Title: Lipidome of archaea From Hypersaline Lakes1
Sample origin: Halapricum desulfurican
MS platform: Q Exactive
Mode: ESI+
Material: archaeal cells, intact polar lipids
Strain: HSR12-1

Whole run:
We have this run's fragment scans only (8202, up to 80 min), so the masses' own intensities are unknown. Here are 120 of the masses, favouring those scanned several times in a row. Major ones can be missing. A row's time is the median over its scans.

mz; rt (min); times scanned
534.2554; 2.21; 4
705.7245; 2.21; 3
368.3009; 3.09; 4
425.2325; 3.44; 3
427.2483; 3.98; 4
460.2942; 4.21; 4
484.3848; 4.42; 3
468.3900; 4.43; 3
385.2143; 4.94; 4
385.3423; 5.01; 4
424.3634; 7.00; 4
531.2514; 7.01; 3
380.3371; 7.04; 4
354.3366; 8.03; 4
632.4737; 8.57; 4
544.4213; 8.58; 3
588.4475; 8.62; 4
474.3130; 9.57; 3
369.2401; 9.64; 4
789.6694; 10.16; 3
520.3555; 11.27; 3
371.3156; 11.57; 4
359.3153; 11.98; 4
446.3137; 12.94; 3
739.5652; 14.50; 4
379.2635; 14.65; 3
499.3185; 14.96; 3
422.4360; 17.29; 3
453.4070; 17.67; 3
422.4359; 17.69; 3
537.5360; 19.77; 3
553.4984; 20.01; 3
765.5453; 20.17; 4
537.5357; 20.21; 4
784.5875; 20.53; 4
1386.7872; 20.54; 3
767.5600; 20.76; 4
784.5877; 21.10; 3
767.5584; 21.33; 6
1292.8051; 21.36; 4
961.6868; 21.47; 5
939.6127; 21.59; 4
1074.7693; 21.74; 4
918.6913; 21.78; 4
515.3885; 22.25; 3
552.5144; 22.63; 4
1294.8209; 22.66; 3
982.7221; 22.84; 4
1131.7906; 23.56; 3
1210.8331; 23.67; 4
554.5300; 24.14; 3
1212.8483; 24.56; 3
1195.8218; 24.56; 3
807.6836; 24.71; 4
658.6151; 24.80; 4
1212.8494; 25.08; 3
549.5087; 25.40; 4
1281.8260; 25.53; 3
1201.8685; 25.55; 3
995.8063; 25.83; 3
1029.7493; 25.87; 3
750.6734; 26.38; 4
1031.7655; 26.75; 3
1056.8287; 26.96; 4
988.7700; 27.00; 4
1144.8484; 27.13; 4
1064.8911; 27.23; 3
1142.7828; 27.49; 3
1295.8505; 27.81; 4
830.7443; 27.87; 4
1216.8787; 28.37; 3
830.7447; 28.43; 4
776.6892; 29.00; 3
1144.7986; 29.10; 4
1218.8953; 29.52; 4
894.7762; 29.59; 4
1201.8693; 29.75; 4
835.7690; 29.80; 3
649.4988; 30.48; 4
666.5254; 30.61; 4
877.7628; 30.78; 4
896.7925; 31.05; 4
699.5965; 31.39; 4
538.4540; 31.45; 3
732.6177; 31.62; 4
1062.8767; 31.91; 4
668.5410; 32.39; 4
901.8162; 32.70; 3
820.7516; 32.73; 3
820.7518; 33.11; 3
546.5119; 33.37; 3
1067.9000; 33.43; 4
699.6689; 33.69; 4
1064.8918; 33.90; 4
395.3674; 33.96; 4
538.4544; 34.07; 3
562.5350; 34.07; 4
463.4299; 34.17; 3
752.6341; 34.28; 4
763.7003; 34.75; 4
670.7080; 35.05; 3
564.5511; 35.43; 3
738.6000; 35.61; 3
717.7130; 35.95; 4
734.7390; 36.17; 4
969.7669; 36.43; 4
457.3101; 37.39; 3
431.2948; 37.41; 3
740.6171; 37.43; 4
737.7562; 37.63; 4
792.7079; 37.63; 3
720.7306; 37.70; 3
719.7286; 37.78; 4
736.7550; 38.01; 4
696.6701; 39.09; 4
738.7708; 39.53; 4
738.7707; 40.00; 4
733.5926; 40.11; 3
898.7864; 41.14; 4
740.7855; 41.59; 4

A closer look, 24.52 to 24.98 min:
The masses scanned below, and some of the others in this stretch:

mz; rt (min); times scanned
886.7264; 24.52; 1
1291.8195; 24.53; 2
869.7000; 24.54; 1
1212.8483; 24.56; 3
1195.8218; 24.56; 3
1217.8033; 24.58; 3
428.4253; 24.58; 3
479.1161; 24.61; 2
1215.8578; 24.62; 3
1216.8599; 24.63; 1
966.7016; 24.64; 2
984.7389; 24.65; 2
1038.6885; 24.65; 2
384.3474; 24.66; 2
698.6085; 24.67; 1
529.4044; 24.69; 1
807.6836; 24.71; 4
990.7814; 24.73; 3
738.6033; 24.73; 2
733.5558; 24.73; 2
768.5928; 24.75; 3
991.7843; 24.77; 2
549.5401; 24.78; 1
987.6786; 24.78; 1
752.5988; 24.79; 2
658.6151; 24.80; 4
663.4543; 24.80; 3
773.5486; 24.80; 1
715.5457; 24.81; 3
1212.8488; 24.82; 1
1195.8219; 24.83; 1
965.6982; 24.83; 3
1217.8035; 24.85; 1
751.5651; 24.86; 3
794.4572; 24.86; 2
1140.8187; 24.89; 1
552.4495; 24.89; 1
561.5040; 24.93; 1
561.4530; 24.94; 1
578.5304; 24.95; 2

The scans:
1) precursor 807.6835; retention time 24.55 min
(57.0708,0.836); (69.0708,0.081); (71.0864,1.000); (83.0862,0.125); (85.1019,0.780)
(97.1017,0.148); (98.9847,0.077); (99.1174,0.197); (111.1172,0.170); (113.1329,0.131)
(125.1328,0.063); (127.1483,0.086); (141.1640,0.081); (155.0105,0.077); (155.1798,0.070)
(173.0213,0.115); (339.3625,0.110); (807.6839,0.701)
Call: Tentatively 3-[glycerolylphosphonyl]-[1,2-di-phytanyl]glycerol, CC(C)CCCC(C)CCCC(C)CCCC(C)CCOCC(COP(=O)(O)OCC(O)CO)OCCC(C)CCCC(C)CCCC(C)CCCC(C)C or a related isomer (C46H95O8P, [M+H]+).
Structure candidates for C46H95O8P [M+H]+, most likely first:
3-[glycerolylphosphonyl]-[1,2-di-phytanyl]glycerol, CC(C)CCCC(C)CCCC(C)CCCC(C)CCOCC(COP(=O)(O)OCC(O)CO)OCCC(C)CCCC(C)CCCC(C)CCCC(C)C, p=0.42
something else, p=0.58
Annotated peaks:
57.0708 = C4H9+
69.0708 = C5H9+
71.0864 = C5H11+
83.0862 = C6H11+
85.1019 = C6H13+
97.1017 = C7H13+
98.9847 = H4O4P+
99.1174 = C7H15+
111.1172 = C8H15+
113.1329 = C8H17+
125.1328 = C9H17+
127.1483 = C9H19+
141.1640 = C10H21+
155.0105 = C3H8O5P+
155.1798 = C11H23+
173.0213 = C3H10O6P+
807.6839 = precursor

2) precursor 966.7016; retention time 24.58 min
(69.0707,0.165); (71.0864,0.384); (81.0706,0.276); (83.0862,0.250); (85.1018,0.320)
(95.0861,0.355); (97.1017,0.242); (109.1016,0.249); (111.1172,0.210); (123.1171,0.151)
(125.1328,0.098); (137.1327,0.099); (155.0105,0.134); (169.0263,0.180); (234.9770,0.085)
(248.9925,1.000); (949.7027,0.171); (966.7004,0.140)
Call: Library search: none. No confident formula. By mass alone: 137.1327 C10H17+, 125.1328 C9H17+, 123.1171 C9H15+, 111.1172 C8H15+, 109.1016 C8H13+, 97.1017 C7H13+, 95.0861 C7H11+, 85.1018 C6H13+, 83.0862 C6H11+, 81.0706 C6H9+.

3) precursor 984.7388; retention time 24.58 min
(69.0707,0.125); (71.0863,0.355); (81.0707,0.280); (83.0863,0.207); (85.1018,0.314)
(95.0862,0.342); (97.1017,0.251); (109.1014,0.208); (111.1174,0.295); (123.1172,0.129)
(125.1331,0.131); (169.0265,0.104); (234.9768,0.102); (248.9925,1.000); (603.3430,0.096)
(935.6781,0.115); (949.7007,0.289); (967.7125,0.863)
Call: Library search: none. No confident formula. By mass alone: 125.1331 C9H17+, 123.1172 C9H15+, 111.1174 C8H15+, 109.1014 C8H13+, 97.1017 C7H13+, 95.0862 C7H11+, 85.1018 C6H13+, 83.0863 C6H11+, 81.0707 C6H9+, 71.0863 C5H11+.

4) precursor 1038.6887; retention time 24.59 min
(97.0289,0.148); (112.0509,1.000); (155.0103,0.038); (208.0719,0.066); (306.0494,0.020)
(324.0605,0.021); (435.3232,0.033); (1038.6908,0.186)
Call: Tentatively CDP-2,3-bis-O-(phytanyl)-glycerol, CC(C)CCCC(C)CCCC(C)CCCC(C)CCOCC(COP(=O)(O)OP(=O)(O)OCC1OC(n2ccc(N)nc2=O)C(O)C1O)OCCC(C)CCCC(C)CCCC(C)CCCC(C)C or a related isomer (C52H101N3O13P2, [M+H]+).
Structure candidates for C52H101N3O13P2 [M+H]+, most likely first:
CDP-2,3-bis-O-(phytanyl)-glycerol, CC(C)CCCC(C)CCCC(C)CCCC(C)CCOCC(COP(=O)(O)OP(=O)(O)OCC1OC(n2ccc(N)nc2=O)C(O)C1O)OCCC(C)CCCC(C)CCCC(C)CCCC(C)C, p=0.30
something else, p=0.70
Annotated peaks:
97.0289 = C5H5O2+
112.0509 = C4H6N3O+
208.0719 = C9H10N3O3+
1038.6908 = precursor

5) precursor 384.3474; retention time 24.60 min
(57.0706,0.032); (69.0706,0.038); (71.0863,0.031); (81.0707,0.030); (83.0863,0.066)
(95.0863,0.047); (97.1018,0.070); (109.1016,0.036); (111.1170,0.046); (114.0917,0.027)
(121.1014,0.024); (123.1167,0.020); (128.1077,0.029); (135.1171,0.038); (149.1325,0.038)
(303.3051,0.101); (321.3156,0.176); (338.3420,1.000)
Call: The ion is C23H46NO3+.

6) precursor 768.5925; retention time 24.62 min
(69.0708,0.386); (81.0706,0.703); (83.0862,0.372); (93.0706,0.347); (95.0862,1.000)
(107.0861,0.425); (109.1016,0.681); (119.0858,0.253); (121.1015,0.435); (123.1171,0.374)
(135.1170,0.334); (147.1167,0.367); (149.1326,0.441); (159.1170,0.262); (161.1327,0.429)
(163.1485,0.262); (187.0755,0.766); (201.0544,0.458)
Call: Ion C51H78NO4+, likely [M+NH4]+ of C51H74O4; structure open.
Annotated peaks:
69.0708 = C5H9+
81.0706 = C6H9+
83.0862 = C6H11+
93.0706 = C7H9+
95.0862 = C7H11+
107.0861 = C8H11+
109.1016 = C8H13+
119.0858 = C9H11+
121.1015 = C9H13+
123.1171 = C9H15+
135.1170 = C10H15+
147.1167 = C11H15+
149.1326 = C11H17+
159.1170 = C12H15+
161.1327 = C12H17+
163.1485 = C12H19+
187.0755 = C12H11O2+

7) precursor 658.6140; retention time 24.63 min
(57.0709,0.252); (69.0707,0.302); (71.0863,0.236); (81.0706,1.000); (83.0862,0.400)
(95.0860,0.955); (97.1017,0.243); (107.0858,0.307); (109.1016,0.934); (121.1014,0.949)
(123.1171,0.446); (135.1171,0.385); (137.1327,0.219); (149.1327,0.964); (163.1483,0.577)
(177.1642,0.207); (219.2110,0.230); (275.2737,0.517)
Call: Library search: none. No confident formula. By mass alone: 137.1327 C10H17+, 135.1171 C10H15+, 123.1171 C9H15+, 121.1014 C9H13+, 109.1016 C8H13+, 107.0858 C8H11+, 97.1017 C7H13+, 95.0860 C7H11+, 83.0862 C6H11+, 81.0706 C6H9+, 71.0863 C5H11+, 69.0707 C5H9+.

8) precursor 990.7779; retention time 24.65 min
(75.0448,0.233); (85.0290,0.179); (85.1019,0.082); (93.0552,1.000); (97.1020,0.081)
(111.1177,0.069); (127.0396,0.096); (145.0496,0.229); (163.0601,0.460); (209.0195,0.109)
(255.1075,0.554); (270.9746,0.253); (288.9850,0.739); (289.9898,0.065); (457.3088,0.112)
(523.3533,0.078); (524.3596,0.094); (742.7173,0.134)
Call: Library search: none. No confident formula. By mass alone: 127.0396 C6H7O3+, 111.1177 C8H15+, 97.1020 C7H13+, 93.0552 C3H9O3+, 85.1019 C6H13+, 85.0290 C4H5O2+, 75.0448 C3H7O2+.

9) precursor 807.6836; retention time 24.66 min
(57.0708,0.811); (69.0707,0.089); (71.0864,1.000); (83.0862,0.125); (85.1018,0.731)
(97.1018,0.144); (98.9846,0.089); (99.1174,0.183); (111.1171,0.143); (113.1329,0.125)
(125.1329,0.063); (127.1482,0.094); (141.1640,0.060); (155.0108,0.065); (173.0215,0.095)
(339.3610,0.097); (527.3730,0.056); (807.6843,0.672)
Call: Tentatively 3-[glycerolylphosphonyl]-[1,2-di-phytanyl]glycerol, CC(C)CCCC(C)CCCC(C)CCCC(C)CCOCC(COP(=O)(O)OCC(O)CO)OCCC(C)CCCC(C)CCCC(C)CCCC(C)C or a related isomer (C46H95O8P, [M+H]+).
Structure candidates for C46H95O8P [M+H]+, most likely first:
3-[glycerolylphosphonyl]-[1,2-di-phytanyl]glycerol, CC(C)CCCC(C)CCCC(C)CCCC(C)CCOCC(COP(=O)(O)OCC(O)CO)OCCC(C)CCCC(C)CCCC(C)CCCC(C)C, p=0.42
something else, p=0.58
Annotated peaks:
57.0708 = C4H9+
69.0707 = C5H9+
71.0864 = C5H11+
83.0862 = C6H11+
85.1018 = C6H13+
97.1018 = C7H13+
98.9846 = H4O4P+
99.1174 = C7H15+
111.1171 = C8H15+
113.1329 = C8H17+
125.1329 = C9H17+
127.1482 = C9H19+
141.1640 = C10H21+
155.0108 = C3H8O5P+
173.0215 = C3H10O6P+
527.3730 = C26H56O8P+
807.6843 = precursor

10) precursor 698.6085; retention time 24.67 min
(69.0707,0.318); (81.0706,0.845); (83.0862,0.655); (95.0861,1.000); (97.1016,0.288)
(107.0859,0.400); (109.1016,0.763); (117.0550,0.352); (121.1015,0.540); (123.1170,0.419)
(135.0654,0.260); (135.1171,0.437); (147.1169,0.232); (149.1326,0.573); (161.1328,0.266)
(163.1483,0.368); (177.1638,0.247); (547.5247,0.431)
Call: Ion C45H80NO4+, likely [M+NH4]+ of C45H76O4; structure open.
Annotated peaks:
69.0707 = C5H9+
81.0706 = C6H9+
83.0862 = C6H11+
95.0861 = C7H11+
97.1016 = C7H13+
107.0859 = C8H11+
109.1016 = C8H13+
117.0550 = C5H9O3+
121.1015 = C9H13+
123.1170 = C9H15+
135.0654 = C5H11O4+
135.1171 = C10H15+
147.1169 = C11H15+
149.1326 = C11H17+
161.1328 = C12H17+
163.1483 = C12H19+
177.1638 = C13H21+
547.5247 = C40H67+

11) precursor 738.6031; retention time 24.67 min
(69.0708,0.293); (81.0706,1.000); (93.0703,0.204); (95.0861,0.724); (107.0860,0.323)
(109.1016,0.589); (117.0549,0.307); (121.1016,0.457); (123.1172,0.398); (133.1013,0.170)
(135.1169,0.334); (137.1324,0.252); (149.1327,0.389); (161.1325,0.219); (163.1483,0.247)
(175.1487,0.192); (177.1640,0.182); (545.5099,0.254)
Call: Ion C47H80NO5+, likely [M+NH4]+ of C47H76O5; structure open.
Annotated peaks:
69.0708 = C5H9+
81.0706 = C6H9+
93.0703 = C7H9+
95.0861 = C7H11+
107.0860 = C8H11+
109.1016 = C8H13+
117.0549 = C5H9O3+
121.1016 = C9H13+
123.1172 = C9H15+
133.1013 = C10H13+
135.1169 = C10H15+
137.1324 = C10H17+
149.1327 = C11H17+
161.1325 = C12H17+
163.1483 = C12H19+
175.1487 = C13H19+
177.1640 = C13H21+
545.5099 = C40H65+

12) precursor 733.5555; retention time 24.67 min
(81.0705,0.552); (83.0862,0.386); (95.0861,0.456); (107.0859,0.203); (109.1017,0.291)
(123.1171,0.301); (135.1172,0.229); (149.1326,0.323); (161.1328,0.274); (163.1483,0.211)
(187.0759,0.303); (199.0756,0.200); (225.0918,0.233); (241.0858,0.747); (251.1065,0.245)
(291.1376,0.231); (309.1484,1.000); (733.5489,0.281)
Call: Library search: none. No confident formula. By mass alone: 161.1328 C12H17+, 135.1172 C10H15+, 123.1171 C9H15+, 109.1017 C8H13+, 107.0859 C8H11+, 95.0861 C7H11+, 83.0862 C6H11+, 81.0705 C6H9+.

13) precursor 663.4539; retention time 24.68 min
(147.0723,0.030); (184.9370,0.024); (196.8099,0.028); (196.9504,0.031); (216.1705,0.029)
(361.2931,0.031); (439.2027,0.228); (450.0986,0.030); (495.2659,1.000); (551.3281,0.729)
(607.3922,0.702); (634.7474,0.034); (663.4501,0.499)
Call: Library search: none. Candidate ion formulas, none certain: C44H59N2O3+, score 0.08. Losses from the precursor: C4H8 to 607.3922.

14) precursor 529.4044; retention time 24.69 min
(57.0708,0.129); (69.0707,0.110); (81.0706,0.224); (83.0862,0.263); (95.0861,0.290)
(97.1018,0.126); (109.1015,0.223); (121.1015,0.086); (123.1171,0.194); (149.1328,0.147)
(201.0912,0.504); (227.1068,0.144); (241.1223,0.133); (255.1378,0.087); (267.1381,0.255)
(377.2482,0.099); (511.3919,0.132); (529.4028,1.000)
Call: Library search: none. No confident formula. By mass alone: 149.1328 C11H17+, 123.1171 C9H15+, 121.1015 C9H13+, 109.1015 C8H13+, 97.1018 C7H13+, 95.0861 C7H11+, 83.0862 C6H11+, 81.0706 C6H9+, 69.0707 C5H9+.

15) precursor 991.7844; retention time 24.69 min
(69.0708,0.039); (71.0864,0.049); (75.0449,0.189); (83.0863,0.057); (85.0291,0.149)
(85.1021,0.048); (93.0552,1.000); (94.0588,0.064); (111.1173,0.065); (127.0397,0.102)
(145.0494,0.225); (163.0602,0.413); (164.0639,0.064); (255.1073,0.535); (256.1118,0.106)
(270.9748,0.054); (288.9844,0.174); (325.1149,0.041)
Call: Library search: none. No confident formula. By mass alone: 127.0397 C6H7O3+, 111.1173 C8H15+, 93.0552 C3H9O3+, 85.0291 C4H5O2+, 83.0863 C6H11+, 75.0449 C3H7O2+.

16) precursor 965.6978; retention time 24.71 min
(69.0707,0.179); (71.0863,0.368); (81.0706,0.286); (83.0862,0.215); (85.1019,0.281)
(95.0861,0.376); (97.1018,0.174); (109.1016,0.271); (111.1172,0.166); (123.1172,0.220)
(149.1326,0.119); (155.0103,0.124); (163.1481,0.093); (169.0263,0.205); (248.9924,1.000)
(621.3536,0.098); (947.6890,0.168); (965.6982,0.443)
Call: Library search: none. No confident formula. Losses from the precursor: H2O to 947.6890. By mass alone: 123.1172 C9H15+, 111.1172 C8H15+, 109.1016 C8H13+, 97.1018 C7H13+, 95.0861 C7H11+, 85.1019 C6H13+, 83.0862 C6H11+, 81.0706 C6H9+, 71.0863 C5H11+, 69.0707 C5H9+.

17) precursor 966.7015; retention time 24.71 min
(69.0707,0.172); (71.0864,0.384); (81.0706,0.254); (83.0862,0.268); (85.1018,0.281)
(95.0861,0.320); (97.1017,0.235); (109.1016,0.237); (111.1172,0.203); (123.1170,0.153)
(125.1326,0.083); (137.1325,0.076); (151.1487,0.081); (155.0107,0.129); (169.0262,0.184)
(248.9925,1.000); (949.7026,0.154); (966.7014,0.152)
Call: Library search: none. No confident formula. By mass alone: 151.1487 C11H19+, 125.1326 C9H17+, 123.1170 C9H15+, 111.1172 C8H15+, 109.1016 C8H13+, 97.1017 C7H13+, 95.0861 C7H11+, 85.1018 C6H13+, 83.0862 C6H11+, 81.0706 C6H9+.

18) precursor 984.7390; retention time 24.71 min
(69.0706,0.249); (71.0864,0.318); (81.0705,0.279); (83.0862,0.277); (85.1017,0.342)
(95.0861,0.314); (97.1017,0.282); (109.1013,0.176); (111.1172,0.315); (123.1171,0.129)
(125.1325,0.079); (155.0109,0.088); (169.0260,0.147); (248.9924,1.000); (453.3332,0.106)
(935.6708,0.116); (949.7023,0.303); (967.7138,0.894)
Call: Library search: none. No confident formula. Losses from the precursor: NH3 to 967.7138. By mass alone: 123.1171 C9H15+, 111.1172 C8H15+, 109.1013 C8H13+, 97.1017 C7H13+, 95.0861 C7H11+, 85.1017 C6H13+, 83.0862 C6H11+, 81.0705 C6H9+, 71.0864 C5H11+, 69.0706 C5H9+.

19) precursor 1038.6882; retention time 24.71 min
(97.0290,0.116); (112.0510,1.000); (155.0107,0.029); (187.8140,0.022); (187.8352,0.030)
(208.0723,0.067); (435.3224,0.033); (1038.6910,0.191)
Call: Tentatively CDP-2,3-bis-O-(phytanyl)-glycerol, CC(C)CCCC(C)CCCC(C)CCCC(C)CCOCC(COP(=O)(O)OP(=O)(O)OCC1OC(n2ccc(N)nc2=O)C(O)C1O)OCCC(C)CCCC(C)CCCC(C)CCCC(C)C or a related isomer (C52H101N3O13P2, [M+H]+).
Structure candidates for C52H101N3O13P2 [M+H]+, most likely first:
CDP-2,3-bis-O-(phytanyl)-glycerol, CC(C)CCCC(C)CCCC(C)CCCC(C)CCOCC(COP(=O)(O)OP(=O)(O)OCC1OC(n2ccc(N)nc2=O)C(O)C1O)OCCC(C)CCCC(C)CCCC(C)CCCC(C)C, p=0.30
something else, p=0.70
Annotated peaks:
97.0290 = C5H5O2+
112.0510 = C4H6N3O+
208.0723 = C9H10N3O3+
1038.6910 = precursor

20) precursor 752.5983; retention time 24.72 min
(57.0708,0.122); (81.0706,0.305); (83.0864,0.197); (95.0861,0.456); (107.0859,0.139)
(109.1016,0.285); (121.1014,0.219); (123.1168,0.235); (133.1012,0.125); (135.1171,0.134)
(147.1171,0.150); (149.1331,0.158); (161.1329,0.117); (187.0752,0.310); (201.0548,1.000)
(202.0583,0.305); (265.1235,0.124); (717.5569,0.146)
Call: Ion C51H78NO3+, likely [M+NH4]+ of C51H74O3; structure open.
Annotated peaks:
57.0708 = C4H9+
81.0706 = C6H9+
83.0864 = C6H11+
95.0861 = C7H11+
107.0859 = C8H11+
109.1016 = C8H13+
121.1014 = C9H13+
123.1168 = C9H15+
133.1012 = C10H13+
135.1171 = C10H15+
147.1171 = C11H15+
149.1331 = C11H17+
161.1329 = C12H17+
201.0548 = C12H9O3+
265.1235 = C18H17O2+

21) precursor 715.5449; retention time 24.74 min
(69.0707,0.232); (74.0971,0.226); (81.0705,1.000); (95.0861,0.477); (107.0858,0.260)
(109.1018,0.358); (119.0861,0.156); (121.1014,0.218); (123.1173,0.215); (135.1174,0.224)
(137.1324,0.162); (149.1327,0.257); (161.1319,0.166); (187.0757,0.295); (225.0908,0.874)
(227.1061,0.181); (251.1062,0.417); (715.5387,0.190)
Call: Tentative composition C51H71O2+.
Annotated peaks:
69.0707 = C5H9+
81.0705 = C6H9+
95.0861 = C7H11+
107.0858 = C8H11+
109.1018 = C8H13+
119.0861 = C9H11+
121.1014 = C9H13+
123.1173 = C9H15+
135.1174 = C10H15+
137.1324 = C10H17+
149.1327 = C11H17+
187.0757 = C12H11O2+

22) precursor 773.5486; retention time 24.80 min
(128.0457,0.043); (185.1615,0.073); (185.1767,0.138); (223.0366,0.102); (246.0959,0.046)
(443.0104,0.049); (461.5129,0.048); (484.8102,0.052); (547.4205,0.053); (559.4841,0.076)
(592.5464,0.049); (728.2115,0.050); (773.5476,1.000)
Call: Tentative composition C51H74NaO4+. This ion alone may not settle the call.

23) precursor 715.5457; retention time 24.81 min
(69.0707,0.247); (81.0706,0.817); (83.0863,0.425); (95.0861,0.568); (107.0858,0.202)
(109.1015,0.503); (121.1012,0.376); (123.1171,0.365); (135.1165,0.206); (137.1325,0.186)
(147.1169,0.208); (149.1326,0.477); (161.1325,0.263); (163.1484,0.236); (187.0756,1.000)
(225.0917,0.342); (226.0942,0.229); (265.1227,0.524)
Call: Tentative composition C51H71O2+.
Annotated peaks:
69.0707 = C5H9+
81.0706 = C6H9+
83.0863 = C6H11+
95.0861 = C7H11+
107.0858 = C8H11+
109.1015 = C8H13+
121.1012 = C9H13+
123.1171 = C9H15+
137.1325 = C10H17+
147.1169 = C11H15+
149.1326 = C11H17+
161.1325 = C12H17+
163.1484 = C12H19+
187.0756 = C12H11O2+
225.0917 = C15H13O2+
265.1227 = C18H17O2+

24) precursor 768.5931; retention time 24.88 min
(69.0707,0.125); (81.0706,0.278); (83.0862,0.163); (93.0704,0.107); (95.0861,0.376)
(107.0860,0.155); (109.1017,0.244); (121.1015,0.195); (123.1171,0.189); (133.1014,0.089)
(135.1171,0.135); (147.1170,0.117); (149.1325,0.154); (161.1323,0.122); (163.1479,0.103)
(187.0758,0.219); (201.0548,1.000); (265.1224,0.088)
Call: Ion C51H78NO4+, likely [M+NH4]+ of C51H74O4; structure open.
Annotated peaks:
69.0707 = C5H9+
81.0706 = C6H9+
83.0862 = C6H11+
93.0704 = C7H9+
95.0861 = C7H11+
107.0860 = C8H11+
109.1017 = C8H13+
121.1015 = C9H13+
123.1171 = C9H15+
133.1014 = C10H13+
135.1171 = C10H15+
147.1170 = C11H15+
149.1325 = C11H17+
161.1323 = C12H17+
163.1479 = C12H19+
187.0758 = C12H11O2+
201.0548 = C12H9O3+

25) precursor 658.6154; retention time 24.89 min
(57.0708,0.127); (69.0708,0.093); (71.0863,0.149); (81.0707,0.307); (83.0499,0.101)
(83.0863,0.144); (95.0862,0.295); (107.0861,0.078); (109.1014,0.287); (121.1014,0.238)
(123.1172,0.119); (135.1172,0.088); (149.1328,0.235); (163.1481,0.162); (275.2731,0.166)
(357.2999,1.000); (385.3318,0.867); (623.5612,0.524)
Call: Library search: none. No confident formula. By mass alone: 149.1328 C11H17+, 135.1172 C10H15+, 123.1172 C9H15+, 121.1014 C9H13+, 109.1014 C8H13+, 107.0861 C8H11+, 95.0862 C7H11+, 83.0863 C6H11+, 83.0499 C5H7O+, 81.0707 C6H9+, 71.0863 C5H11+.

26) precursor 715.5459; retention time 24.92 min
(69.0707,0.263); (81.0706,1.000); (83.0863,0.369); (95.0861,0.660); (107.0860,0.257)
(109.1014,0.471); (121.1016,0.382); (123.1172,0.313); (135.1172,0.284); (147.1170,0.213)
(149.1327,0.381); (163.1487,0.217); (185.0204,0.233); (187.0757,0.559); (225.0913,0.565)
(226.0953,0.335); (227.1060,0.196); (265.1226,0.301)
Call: Tentative composition C51H71O2+.
Annotated peaks:
69.0707 = C5H9+
81.0706 = C6H9+
83.0863 = C6H11+
95.0861 = C7H11+
107.0860 = C8H11+
109.1014 = C8H13+
121.1016 = C9H13+
123.1172 = C9H15+
135.1172 = C10H15+
147.1170 = C11H15+
149.1327 = C11H17+
163.1487 = C12H19+
187.0757 = C12H11O2+
225.0913 = C15H13O2+
265.1226 = C18H17O2+

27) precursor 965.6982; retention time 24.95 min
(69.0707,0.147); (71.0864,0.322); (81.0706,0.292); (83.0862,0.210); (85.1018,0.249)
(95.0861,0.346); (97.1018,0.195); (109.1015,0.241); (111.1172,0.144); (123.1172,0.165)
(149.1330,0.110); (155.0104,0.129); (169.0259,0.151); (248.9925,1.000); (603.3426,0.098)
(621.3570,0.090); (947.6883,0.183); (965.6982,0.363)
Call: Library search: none. No confident formula. By mass alone: 149.1330 C11H17+, 123.1172 C9H15+, 111.1172 C8H15+, 109.1015 C8H13+, 97.1018 C7H13+, 95.0861 C7H11+, 85.1018 C6H13+, 83.0862 C6H11+, 81.0706 C6H9+, 71.0864 C5H11+.

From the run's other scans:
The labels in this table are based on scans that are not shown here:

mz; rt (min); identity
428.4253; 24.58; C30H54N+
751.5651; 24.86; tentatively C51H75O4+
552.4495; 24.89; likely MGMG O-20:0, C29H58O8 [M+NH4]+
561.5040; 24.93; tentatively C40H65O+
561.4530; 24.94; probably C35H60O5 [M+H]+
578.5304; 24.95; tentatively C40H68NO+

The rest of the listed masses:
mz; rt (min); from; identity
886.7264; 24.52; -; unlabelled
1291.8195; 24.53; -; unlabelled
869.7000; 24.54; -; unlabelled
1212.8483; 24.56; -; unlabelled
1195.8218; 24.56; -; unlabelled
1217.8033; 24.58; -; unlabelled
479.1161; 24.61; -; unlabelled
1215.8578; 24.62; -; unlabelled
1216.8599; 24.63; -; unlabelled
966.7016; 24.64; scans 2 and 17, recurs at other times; unlabelled (perhaps background, or a peak's tail)
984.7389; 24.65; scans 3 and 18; unlabelled
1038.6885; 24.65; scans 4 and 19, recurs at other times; tentatively CDP-2,3-bis-O-(phytanyl)-glycerol or an isomer, C52H101N3O13P2 [M+H]+ (perhaps background, or a peak's tail)
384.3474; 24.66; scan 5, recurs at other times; probably C23H46NO3+ (perhaps background, or a peak's tail)
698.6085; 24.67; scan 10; probably C45H76O4 [M+NH4]+
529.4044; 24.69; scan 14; unlabelled
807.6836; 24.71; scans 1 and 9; tentatively 3-[glycerolylphosphonyl]-[1,2-di-phytanyl]glycerol or an isomer, C46H95O8P [M+H]+
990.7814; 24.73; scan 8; unlabelled
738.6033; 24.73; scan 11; probably C47H76O5 [M+NH4]+
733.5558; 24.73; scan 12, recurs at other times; unlabelled (perhaps background, or a peak's tail)
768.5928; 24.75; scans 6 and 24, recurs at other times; probably C51H74O4 [M+NH4]+ (perhaps background, or a peak's tail)
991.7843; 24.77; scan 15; unlabelled
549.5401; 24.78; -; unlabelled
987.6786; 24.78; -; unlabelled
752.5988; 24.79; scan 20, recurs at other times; probably C51H74O3 [M+NH4]+ (perhaps background, or a peak's tail)
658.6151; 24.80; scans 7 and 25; unlabelled
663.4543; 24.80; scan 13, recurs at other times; unlabelled (perhaps background, or a peak's tail)
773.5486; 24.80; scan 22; tentatively C51H74NaO4+
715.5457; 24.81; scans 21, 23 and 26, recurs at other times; tentatively C51H71O2+ (perhaps background, or a peak's tail)
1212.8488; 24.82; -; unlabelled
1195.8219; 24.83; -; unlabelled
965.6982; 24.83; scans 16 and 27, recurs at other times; unlabelled (perhaps background, or a peak's tail)
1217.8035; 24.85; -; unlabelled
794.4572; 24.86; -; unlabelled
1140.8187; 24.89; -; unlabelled